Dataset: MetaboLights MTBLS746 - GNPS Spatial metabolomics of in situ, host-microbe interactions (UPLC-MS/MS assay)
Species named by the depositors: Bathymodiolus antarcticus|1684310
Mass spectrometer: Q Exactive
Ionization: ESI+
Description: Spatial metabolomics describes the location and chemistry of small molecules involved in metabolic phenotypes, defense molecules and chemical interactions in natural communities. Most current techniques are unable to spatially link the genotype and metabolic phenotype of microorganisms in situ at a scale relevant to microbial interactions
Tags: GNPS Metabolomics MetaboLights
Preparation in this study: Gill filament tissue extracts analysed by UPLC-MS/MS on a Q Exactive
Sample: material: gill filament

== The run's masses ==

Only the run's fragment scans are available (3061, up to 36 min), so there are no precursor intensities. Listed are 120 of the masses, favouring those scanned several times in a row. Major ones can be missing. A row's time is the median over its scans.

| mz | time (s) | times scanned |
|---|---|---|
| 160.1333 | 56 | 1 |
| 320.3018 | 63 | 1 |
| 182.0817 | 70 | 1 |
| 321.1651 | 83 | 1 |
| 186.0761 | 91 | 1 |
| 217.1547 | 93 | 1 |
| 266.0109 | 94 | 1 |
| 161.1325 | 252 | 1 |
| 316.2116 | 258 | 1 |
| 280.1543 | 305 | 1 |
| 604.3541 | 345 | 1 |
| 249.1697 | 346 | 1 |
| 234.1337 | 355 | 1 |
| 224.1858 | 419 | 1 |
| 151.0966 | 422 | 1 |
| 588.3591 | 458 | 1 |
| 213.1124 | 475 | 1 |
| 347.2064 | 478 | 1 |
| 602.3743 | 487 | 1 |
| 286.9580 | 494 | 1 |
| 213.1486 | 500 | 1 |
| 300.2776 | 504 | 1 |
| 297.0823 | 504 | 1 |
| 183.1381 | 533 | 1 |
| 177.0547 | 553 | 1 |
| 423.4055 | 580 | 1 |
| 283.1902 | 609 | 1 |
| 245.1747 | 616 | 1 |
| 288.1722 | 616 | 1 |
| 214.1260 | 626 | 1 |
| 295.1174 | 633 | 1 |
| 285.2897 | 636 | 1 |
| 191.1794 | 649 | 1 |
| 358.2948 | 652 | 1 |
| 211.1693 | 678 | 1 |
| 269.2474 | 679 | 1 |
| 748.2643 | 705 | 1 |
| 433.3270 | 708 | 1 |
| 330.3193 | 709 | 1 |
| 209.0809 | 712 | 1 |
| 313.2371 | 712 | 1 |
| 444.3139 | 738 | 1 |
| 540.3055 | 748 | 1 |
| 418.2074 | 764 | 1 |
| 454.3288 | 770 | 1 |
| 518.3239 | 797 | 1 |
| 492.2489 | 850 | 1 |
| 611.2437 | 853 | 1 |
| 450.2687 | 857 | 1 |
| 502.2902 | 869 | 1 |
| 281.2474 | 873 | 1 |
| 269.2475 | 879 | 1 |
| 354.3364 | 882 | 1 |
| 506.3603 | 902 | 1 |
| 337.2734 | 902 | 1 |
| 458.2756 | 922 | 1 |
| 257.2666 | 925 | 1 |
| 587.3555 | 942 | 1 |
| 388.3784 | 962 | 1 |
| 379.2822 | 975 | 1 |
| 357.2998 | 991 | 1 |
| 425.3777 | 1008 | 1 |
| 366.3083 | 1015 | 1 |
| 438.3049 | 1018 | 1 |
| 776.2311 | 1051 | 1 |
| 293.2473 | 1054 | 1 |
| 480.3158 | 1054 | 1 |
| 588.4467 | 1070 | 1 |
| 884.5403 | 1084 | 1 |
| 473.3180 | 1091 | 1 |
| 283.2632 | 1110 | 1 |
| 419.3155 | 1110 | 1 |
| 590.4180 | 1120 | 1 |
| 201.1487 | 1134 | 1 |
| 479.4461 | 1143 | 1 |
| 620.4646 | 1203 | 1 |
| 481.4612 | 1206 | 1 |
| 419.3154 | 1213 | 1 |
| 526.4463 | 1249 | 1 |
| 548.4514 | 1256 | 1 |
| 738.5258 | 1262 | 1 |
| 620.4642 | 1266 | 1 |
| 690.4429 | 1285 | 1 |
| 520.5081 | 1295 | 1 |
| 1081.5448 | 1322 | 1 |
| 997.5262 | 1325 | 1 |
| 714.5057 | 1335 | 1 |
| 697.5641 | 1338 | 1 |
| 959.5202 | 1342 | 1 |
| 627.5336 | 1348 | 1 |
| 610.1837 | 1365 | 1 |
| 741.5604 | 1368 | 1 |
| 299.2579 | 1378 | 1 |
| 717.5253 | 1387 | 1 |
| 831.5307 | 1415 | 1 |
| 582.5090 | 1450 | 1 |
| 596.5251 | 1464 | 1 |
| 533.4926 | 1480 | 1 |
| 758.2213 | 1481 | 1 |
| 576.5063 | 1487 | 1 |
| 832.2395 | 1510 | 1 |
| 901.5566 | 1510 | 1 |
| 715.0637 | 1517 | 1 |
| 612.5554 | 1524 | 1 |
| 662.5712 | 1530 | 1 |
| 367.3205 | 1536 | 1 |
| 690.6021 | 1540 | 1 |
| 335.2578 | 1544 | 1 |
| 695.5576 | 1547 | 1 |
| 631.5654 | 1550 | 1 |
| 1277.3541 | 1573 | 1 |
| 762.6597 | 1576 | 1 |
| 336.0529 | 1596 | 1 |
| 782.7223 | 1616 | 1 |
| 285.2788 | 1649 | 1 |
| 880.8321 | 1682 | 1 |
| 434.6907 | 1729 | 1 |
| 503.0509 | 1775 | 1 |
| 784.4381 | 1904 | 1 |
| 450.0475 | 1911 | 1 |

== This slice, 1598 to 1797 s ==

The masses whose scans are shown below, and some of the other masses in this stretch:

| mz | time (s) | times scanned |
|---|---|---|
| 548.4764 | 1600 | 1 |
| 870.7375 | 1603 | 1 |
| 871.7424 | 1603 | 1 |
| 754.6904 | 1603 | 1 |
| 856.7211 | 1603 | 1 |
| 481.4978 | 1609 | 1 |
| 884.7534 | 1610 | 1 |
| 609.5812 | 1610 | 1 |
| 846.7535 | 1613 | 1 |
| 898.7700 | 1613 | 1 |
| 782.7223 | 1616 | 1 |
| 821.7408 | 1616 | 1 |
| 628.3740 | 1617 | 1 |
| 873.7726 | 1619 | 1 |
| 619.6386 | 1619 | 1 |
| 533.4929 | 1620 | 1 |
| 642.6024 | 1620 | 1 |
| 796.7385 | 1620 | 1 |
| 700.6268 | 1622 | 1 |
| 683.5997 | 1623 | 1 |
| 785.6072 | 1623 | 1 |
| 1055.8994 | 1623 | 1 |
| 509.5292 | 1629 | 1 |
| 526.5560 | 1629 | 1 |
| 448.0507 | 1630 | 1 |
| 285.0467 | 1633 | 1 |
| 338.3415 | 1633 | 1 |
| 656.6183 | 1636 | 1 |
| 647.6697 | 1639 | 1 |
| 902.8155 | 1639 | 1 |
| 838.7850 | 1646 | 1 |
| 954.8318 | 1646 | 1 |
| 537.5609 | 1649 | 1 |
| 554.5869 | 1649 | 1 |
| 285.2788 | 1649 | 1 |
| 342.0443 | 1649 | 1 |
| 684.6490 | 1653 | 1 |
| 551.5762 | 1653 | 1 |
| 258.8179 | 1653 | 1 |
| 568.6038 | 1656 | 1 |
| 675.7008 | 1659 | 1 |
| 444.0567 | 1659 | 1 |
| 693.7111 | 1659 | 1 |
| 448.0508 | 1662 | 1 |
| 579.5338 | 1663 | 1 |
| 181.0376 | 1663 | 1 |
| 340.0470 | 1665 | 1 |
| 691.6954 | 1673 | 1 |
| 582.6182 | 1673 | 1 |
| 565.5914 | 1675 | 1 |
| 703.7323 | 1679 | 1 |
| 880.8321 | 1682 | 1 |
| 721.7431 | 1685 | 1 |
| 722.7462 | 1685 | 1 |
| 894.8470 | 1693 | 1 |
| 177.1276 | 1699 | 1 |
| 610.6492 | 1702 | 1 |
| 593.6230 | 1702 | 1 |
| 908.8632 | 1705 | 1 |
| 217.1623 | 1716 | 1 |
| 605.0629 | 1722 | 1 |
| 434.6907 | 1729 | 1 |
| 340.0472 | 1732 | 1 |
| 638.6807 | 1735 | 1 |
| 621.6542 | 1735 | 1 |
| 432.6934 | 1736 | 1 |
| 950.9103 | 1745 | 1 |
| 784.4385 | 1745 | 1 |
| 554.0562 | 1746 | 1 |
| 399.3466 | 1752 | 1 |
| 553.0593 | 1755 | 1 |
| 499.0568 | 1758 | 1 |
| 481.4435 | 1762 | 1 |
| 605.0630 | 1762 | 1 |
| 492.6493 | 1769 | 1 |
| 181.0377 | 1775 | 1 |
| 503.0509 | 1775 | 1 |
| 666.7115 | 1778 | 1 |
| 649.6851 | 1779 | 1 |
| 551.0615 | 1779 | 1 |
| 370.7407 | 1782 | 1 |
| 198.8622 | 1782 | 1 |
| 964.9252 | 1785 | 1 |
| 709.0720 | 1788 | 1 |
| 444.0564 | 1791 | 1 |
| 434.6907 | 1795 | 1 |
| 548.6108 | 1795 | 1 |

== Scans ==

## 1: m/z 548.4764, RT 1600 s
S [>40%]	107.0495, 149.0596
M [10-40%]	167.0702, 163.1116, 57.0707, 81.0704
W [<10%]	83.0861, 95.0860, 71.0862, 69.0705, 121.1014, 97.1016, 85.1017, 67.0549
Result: By mass alone: 121.1014 C9H13+, 107.0495 C7H7O+, 97.1016 C7H13+, 95.0860 C7H11+, 85.1017 C6H13+, 83.0861 C6H11+, 81.0704 C6H9+, 71.0862 C5H11+, 69.0705 C5H9+, 67.0549 C5H7+, 57.0707 C4H9+. No confident formula. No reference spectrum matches.

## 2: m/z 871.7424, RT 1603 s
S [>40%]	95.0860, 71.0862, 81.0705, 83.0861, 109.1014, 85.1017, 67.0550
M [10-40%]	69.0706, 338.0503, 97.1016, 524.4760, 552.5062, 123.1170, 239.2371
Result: By mass alone: 123.1170 C9H15+, 109.1014 C8H13+, 97.1016 C7H13+, 95.0860 C7H11+, 85.1017 C6H13+, 83.0861 C6H11+, 81.0705 C6H9+, 71.0862 C5H11+, 69.0706 C5H9+, 67.0550 C5H7+. No confident formula. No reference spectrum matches.

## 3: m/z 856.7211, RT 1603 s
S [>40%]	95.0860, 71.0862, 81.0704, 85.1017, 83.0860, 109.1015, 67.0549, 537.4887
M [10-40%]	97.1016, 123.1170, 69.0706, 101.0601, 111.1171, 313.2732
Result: By mass alone: 123.1170 C9H15+, 111.1171 C8H15+, 109.1015 C8H13+, 101.0601 C5H9O2+, 97.1016 C7H13+, 95.0860 C7H11+, 85.1017 C6H13+, 83.0860 C6H11+, 81.0704 C6H9+, 71.0862 C5H11+, 69.0706 C5H9+, 67.0549 C5H7+. No confident formula. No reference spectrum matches.

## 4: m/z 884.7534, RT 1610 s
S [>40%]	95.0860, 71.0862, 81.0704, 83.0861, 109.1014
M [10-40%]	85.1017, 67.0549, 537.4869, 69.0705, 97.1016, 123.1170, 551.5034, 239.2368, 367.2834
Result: By mass alone: 123.1170 C9H15+, 109.1014 C8H13+, 97.1016 C7H13+, 95.0860 C7H11+, 85.1017 C6H13+, 83.0861 C6H11+, 81.0704 C6H9+, 71.0862 C5H11+, 69.0705 C5H9+, 67.0549 C5H7+. No confident formula. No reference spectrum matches.

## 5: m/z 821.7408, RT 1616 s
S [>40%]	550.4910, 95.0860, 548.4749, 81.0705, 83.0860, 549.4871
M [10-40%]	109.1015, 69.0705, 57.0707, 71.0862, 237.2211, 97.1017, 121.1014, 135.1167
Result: Ion formula probably C51H98NO6+. What was isolated is the M+1 isotope of that ion.

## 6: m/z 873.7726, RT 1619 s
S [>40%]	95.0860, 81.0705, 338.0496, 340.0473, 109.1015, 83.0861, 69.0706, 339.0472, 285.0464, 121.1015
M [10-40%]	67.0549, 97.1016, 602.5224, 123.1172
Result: Ion formula probably C55H102NO6+.

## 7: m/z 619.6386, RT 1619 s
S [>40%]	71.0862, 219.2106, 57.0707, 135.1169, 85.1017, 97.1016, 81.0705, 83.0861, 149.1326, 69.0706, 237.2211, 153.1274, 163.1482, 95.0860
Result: By mass alone: 163.1482 C12H19+, 149.1326 C11H17+, 135.1169 C10H15+, 97.1016 C7H13+, 95.0860 C7H11+, 85.1017 C6H13+, 83.0861 C6H11+, 81.0705 C6H9+, 71.0862 C5H11+, 69.0706 C5H9+. No confident formula. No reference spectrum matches.

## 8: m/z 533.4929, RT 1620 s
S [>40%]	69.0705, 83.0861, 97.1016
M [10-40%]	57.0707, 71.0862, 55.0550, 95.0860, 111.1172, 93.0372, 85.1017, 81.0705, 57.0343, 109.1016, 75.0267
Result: Ranked ion formulas (unconfirmed): C35H65O3+, score 0.71. If right, neutral C35H64O3, [M+H]+. Assuming C35H65O3+: fragment formulas: 111.1172 C8H15+, 109.1016 C8H13+, 97.1016 C7H13+, 95.0860 C7H11+, 85.1017 C6H13+, 83.0861 C6H11+, 81.0705 C6H9+, 71.0862 C5H11+, 69.0705 C5H9+, 57.0707 C4H9+, 57.0343 C3H5O+, 55.0550 C4H7+. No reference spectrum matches.

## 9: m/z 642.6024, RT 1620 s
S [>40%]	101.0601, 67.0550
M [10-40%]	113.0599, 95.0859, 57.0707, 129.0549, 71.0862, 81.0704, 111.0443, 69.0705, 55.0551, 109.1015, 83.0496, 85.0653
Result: Ion formula probably C39H80NO5+.
Fragment ions:
129.0549 C6H9O3+
113.0599 C6H9O2+
111.0443 C6H7O2+
109.1015 C8H13+
101.0601 C5H9O2+
95.0859 C7H11+
85.0653 C5H9O+
83.0496 C5H7O+
81.0704 C6H9+
71.0862 C5H11+
69.0705 C5H9+
67.0550 C5H7+
57.0707 C4H9+
55.0551 C4H7+

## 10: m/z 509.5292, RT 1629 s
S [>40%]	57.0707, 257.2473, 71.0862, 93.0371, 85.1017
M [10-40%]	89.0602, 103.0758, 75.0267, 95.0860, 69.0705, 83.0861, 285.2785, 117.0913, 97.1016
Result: Tentatively 19-methylhenicosyl dodecanoate, CCCCCCCCCCCC(=O)OCCCCCCCCCCCCCCCCCCC(C)CC or a related isomer (C34H68O2, [M+H]+). Class: Fatty Acyls.
Fragment ions:
117.0913 C6H13O2+
103.0758 C5H11O2+
97.1016 C7H13+
95.0860 C7H11+
85.1017 C6H13+
83.0861 C6H11+
71.0862 C5H11+
69.0705 C5H9+
57.0707 C4H9+

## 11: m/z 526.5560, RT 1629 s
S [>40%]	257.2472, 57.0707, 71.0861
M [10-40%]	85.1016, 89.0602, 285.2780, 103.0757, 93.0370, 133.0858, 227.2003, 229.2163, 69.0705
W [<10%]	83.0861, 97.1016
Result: Appears at about the same time as scan 10, and the two masses fit one molecule, C34H68O2, as [M+H]+ there and [M+NH4]+ here. That would make the ion C34H72NO2+.
Fragment ions:
229.2163 C14H29O2+
227.2003 C14H27O2+
103.0757 C5H11O2+
97.1016 C7H13+
85.1016 C6H13+
83.0861 C6H11+
71.0861 C5H11+
69.0705 C5H9+
57.0707 C4H9+

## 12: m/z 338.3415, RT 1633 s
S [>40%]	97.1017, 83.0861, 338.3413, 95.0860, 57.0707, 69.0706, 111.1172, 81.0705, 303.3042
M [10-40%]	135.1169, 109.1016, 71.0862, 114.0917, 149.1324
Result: Likely formula C22H43NO ([M+H]+, ion C22H44NO+). Class: Fatty Acyls.
Fragment ions:
338.3413 precursor
149.1324 C11H17+
135.1169 C10H15+
114.0917 C6H12NO+
111.1172 C8H15+
109.1016 C8H13+
97.1017 C7H13+
95.0860 C7H11+
83.0861 C6H11+
81.0705 C6H9+
71.0862 C5H11+
69.0706 C5H9+
57.0707 C4H9+

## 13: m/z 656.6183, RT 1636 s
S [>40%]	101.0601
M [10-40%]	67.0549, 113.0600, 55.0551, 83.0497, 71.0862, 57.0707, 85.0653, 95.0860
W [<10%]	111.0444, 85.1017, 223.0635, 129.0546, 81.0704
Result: Ion formula probably C40H82NO5+.
Fragment ions:
129.0546 C6H9O3+
113.0600 C6H9O2+
111.0444 C6H7O2+
101.0601 C5H9O2+
95.0860 C7H11+
85.1017 C6H13+
85.0653 C5H9O+
83.0497 C5H7O+
81.0704 C6H9+
71.0862 C5H11+
67.0549 C5H7+
57.0707 C4H9+
55.0551 C4H7+

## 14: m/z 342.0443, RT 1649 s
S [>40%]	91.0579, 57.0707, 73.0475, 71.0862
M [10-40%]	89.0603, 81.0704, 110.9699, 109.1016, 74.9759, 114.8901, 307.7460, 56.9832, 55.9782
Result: By mass alone: 109.1016 C8H13+, 89.0603 C4H9O2+, 81.0704 C6H9+, 71.0862 C5H11+. No confident formula. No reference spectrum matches.

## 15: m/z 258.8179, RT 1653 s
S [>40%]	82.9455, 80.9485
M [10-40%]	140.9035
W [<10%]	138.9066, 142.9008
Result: Reads as inorganic or metal-containing ion.

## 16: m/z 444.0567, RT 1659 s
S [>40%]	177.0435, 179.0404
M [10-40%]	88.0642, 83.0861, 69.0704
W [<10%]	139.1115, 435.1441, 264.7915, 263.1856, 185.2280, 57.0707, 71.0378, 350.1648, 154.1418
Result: By mass alone: 83.0861 C6H11+, 69.0704 C5H9+. No confident formula. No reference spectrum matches.

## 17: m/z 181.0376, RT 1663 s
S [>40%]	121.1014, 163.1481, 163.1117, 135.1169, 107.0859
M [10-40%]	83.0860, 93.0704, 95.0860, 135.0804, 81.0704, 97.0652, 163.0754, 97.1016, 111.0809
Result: No confident formula. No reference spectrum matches.

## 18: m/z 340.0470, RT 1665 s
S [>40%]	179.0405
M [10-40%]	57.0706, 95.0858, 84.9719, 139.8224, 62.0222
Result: By mass alone: 95.0858 C7H11+, 57.0706 C4H9+. Ranked ion formulas (unconfirmed): C12H15NNaO7S+, score 0.08. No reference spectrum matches.

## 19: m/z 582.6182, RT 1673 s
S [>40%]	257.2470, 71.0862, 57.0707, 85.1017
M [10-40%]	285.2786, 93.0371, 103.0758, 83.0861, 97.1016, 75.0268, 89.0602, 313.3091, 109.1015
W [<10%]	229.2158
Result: Likely formula C38H76O2 ([M+NH4]+, ion C38H80NO2+). Class: Fatty Acyls.
Fragment ions:
285.2786 C18H37O2+
109.1015 C8H13+
103.0758 C5H11O2+
97.1016 C7H13+
85.1017 C6H13+
83.0861 C6H11+
71.0862 C5H11+
57.0707 C4H9+

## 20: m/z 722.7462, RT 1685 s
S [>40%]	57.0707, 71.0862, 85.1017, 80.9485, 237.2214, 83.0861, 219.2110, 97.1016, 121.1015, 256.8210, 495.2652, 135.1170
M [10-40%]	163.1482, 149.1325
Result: By mass alone: 163.1482 C12H19+, 149.1325 C11H17+, 135.1170 C10H15+, 121.1015 C9H13+, 97.1016 C7H13+, 85.1017 C6H13+, 83.0861 C6H11+, 71.0862 C5H11+, 57.0707 C4H9+. No confident formula. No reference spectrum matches.

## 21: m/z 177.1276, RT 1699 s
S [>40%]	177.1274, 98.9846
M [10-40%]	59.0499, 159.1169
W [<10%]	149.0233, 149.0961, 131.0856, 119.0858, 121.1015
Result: Composition C12H17O+; not identified further.

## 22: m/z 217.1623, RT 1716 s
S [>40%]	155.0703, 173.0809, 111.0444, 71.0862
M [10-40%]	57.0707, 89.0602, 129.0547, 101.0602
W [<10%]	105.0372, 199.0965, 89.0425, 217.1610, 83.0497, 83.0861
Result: By mass alone: 71.0862 C5H11+. No confident formula. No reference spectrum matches.

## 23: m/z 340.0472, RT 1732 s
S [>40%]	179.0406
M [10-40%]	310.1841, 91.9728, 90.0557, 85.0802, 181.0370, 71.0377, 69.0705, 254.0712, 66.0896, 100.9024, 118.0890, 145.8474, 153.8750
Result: By mass alone: 90.0557 C3H8NO2+, 69.0705 C5H9+. No confident formula. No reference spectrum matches.

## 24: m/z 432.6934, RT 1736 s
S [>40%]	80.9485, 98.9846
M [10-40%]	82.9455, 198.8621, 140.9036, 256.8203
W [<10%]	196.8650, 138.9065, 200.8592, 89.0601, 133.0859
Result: Reads as inorganic or metal-containing ion.

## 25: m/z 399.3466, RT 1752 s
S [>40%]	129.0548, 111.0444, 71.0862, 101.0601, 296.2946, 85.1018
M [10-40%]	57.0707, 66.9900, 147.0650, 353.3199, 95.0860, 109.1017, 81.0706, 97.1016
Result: Likely formula C24H46O4 ([M+H]+, ion C24H47O4+). Class: Fatty Acyls.
Structure candidates for C24H46O4 [M+H]+, most likely first:
bis(7-methyloctyl) hexanedioate, CC(C)CCCCCCOC(=O)CCCCC(=O)OCCCCCCC(C)C: 16%
dinonyl hexanedioate, CCCCCCCCCOC(=O)CCCCC(=O)OCCCCCCCCC: 3%
not listed: 81%
Fragment ions:
147.0650 C6H11O4+
129.0548 C6H9O3+
111.0444 C6H7O2+
109.1017 C8H13+
101.0601 C5H9O2+
97.1016 C7H13+
95.0860 C7H11+
85.1018 C6H13+
81.0706 C6H9+
71.0862 C5H11+
57.0707 C4H9+

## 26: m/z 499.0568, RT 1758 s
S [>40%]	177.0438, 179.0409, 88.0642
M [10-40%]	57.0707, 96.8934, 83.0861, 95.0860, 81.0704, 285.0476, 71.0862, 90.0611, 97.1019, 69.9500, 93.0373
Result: By mass alone: 97.1019 C7H13+, 95.0860 C7H11+, 83.0861 C6H11+, 81.0704 C6H9+, 71.0862 C5H11+. No confident formula. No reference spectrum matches.

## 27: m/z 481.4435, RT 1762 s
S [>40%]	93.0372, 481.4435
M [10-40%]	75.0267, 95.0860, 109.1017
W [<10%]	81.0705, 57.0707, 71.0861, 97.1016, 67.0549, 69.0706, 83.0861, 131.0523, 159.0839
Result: Ranked ion formulas (unconfirmed): C31H61OS+, score 0.54. If right, neutral C31H60OS, [M+H]+. Assuming C31H61OS+: assigned product ions: 159.0839 C8H15OS+, 131.0523 C6H11OS+, 109.1017 C8H13+, 97.1016 C7H13+, 95.0860 C7H11+, 93.0372 C3H9OS+, 83.0861 C6H11+, 81.0705 C6H9+, 75.0267 C3H7S+, 71.0861 C5H11+, 69.0706 C5H9+, 67.0549 C5H7+, 57.0707 C4H9+. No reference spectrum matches.

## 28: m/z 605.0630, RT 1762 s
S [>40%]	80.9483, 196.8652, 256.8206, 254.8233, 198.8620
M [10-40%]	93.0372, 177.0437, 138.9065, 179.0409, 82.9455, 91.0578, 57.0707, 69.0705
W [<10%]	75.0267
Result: By mass alone: 69.0705 C5H9+. No confident formula. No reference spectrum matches.

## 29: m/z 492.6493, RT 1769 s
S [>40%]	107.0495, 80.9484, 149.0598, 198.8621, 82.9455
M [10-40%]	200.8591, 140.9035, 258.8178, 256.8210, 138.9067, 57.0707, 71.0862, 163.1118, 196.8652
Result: By mass alone: 107.0495 C7H7O+, 71.0862 C5H11+. No confident formula. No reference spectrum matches.

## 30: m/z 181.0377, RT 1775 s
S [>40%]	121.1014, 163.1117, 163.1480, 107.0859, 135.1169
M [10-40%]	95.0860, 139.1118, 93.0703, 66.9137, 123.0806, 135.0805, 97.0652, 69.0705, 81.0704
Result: No confident formula. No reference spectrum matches.

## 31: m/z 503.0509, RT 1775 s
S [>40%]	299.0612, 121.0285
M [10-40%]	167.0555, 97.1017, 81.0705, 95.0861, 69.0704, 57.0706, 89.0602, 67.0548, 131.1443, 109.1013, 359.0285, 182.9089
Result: By mass alone: 109.1013 C8H13+, 97.1017 C7H13+, 95.0861 C7H11+, 89.0602 C4H9O2+, 81.0705 C6H9+, 69.0704 C5H9+, 67.0548 C5H7+, 57.0706 C4H9+. No confident formula. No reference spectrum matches.

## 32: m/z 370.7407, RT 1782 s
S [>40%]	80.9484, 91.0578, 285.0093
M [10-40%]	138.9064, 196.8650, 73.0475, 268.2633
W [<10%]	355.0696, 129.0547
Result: Likely salt cluster ion: Cl6Na7+.

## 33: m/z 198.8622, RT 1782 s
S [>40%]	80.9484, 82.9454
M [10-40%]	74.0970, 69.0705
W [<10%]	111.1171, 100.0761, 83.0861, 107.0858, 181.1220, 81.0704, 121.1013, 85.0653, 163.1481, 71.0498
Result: No confident formula. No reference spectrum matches.

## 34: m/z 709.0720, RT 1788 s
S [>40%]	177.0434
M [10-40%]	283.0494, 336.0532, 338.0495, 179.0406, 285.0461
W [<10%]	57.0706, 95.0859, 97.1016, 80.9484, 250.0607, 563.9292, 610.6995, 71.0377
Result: By mass alone: 97.1016 C7H13+, 95.0859 C7H11+, 57.0706 C4H9+. No confident formula. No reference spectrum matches.

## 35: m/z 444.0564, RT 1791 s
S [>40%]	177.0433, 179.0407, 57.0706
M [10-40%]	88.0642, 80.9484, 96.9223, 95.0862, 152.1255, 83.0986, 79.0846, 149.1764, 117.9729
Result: By mass alone: 95.0862 C7H11+, 57.0706 C4H9+. No confident formula. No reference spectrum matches.

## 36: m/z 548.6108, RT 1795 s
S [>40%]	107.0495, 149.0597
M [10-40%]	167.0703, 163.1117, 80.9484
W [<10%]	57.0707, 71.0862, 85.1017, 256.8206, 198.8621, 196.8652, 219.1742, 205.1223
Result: By mass alone: 107.0495 C7H7O+, 85.1017 C6H13+, 71.0862 C5H11+. No confident formula. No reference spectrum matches.

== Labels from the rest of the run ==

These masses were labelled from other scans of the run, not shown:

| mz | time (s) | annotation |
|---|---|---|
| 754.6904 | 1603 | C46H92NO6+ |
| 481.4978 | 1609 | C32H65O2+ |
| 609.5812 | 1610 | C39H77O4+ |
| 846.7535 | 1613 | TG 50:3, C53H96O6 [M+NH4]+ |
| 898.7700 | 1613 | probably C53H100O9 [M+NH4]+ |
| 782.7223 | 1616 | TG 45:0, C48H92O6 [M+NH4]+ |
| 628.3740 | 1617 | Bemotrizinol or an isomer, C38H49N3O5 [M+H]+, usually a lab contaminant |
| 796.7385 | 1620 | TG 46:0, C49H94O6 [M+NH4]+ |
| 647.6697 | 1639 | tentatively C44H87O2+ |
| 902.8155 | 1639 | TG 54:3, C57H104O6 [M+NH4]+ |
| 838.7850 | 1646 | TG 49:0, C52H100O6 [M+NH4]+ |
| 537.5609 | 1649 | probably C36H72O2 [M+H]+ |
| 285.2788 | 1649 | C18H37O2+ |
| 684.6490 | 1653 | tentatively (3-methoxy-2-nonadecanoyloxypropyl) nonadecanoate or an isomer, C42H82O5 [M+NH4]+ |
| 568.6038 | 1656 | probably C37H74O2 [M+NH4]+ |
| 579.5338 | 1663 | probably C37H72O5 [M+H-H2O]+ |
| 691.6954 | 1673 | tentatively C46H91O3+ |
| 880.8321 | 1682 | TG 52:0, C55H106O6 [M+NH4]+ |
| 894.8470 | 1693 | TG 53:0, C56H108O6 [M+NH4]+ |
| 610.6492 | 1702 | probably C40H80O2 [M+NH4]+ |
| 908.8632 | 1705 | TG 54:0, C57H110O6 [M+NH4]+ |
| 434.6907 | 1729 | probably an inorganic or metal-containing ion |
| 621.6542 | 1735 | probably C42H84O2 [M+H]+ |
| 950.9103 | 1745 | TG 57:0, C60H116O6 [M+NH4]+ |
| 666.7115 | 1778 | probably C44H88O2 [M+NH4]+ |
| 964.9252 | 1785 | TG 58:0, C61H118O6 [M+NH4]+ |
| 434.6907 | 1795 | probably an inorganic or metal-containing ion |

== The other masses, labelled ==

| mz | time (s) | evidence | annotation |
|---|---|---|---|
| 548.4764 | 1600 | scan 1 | unassigned |
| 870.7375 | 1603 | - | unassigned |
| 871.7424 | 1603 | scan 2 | unassigned |
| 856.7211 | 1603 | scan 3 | unassigned |
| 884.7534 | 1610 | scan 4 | unassigned |
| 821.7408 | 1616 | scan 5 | perhaps an isotope peak of C51H98NO6+ |
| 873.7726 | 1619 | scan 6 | perhaps an isotope peak of C55H102NO6+ |
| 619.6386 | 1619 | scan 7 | unassigned |
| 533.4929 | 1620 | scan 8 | unassigned |
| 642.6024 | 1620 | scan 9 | tentatively C39H80NO5+ |
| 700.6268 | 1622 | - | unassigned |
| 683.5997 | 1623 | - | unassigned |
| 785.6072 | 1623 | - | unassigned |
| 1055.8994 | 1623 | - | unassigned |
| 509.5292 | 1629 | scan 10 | tentatively 19-methylhenicosyl dodecanoate or an isomer, C34H68O2 [M+H]+ |
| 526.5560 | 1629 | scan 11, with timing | probably [M+NH4]+ of the molecule that gives 509.5292 (tentatively 19-methylhenicosyl dodecanoate or an isomer) |
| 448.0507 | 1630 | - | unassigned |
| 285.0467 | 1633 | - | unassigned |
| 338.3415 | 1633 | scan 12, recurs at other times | probably C22H43NO [M+H]+ (perhaps background, or a peak's tail) |
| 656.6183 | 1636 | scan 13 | tentatively C40H82NO5+ |
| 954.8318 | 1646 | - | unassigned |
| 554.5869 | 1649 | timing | probably [M+NH4]+ of the molecule that gives 537.5609 (C36H72O2) |
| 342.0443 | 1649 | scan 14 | unassigned |
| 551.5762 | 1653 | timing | probably [M+H]+ of the molecule that gives 568.6038 (C37H74O2) |
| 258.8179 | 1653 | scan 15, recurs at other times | probably an inorganic or metal-containing ion (perhaps background, or a peak's tail) |
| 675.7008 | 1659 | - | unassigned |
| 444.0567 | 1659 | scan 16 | unassigned |
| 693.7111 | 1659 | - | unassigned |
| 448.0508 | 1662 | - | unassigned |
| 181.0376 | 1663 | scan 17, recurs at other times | unassigned (perhaps background, or a peak's tail) |
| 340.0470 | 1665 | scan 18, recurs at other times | unassigned (perhaps background, or a peak's tail) |
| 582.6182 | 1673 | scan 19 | probably C38H76O2 [M+NH4]+ |
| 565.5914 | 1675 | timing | probably [M+H]+ of the molecule that gives 582.6182 (C38H76O2) |
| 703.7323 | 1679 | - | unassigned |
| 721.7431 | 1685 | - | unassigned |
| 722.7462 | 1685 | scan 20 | unassigned |
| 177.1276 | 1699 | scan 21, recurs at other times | probably C12H17O+ (perhaps background, or a peak's tail) |
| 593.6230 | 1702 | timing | probably [M+H]+ of the molecule that gives 610.6492 (C40H80O2) |
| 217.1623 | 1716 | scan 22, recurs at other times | unassigned (perhaps background, or a peak's tail) |
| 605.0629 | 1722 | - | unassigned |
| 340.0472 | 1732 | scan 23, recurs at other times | unassigned (perhaps background, or a peak's tail) |
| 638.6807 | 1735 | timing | probably [M+NH4]+ of the molecule that gives 621.6542 (C42H84O2) |
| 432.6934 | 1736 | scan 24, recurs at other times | probably an inorganic or metal-containing ion (perhaps background, or a peak's tail) |
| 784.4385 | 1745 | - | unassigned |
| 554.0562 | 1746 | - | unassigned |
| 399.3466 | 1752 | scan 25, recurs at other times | probably C24H46O4 [M+H]+ (perhaps background, or a peak's tail) |
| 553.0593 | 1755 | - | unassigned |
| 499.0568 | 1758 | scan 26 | unassigned |
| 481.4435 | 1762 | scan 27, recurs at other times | unassigned (perhaps background, or a peak's tail) |
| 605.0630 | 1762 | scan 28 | unassigned |
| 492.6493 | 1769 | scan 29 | unassigned |
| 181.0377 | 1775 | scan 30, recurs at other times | unassigned (perhaps background, or a peak's tail) |
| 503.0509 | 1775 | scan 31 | unassigned |
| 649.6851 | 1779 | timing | probably [M+H]+ of the molecule that gives 666.7115 (C44H88O2) |
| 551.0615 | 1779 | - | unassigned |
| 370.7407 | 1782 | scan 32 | probably a salt cluster ion |
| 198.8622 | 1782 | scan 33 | unassigned |
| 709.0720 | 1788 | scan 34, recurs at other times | unassigned (perhaps background, or a peak's tail) |
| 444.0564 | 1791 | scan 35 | unassigned |
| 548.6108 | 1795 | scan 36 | unassigned |

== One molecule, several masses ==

- At 1629 s, 2 masses probably come from one molecule, tentatively 19-methylhenicosyl dodecanoate or an isomer (C34H68O2): 509.5292 [M+H]+ and 526.5560 [M+NH4]+.
- At 1649 s, 2 masses probably come from one molecule, C36H72O2: 537.5609 [M+H]+ and 554.5869 [M+NH4]+.
- At 1656 s, 2 masses probably come from one molecule, C37H74O2: 568.6038 [M+NH4]+ and 551.5762 [M+H]+.
- At 1673 s, 2 masses probably come from one molecule, C38H76O2: 582.6182 [M+NH4]+ and 565.5914 [M+H]+.
- At 1702 s, 2 masses probably come from one molecule, C40H80O2: 610.6492 [M+NH4]+ and 593.6230 [M+H]+.
- At 1735 s, 2 masses probably come from one molecule, C42H84O2: 621.6542 [M+H]+ and 638.6807 [M+NH4]+.
- At 1778 s, 2 masses probably come from one molecule, C44H88O2: 666.7115 [M+NH4]+ and 649.6851 [M+H]+.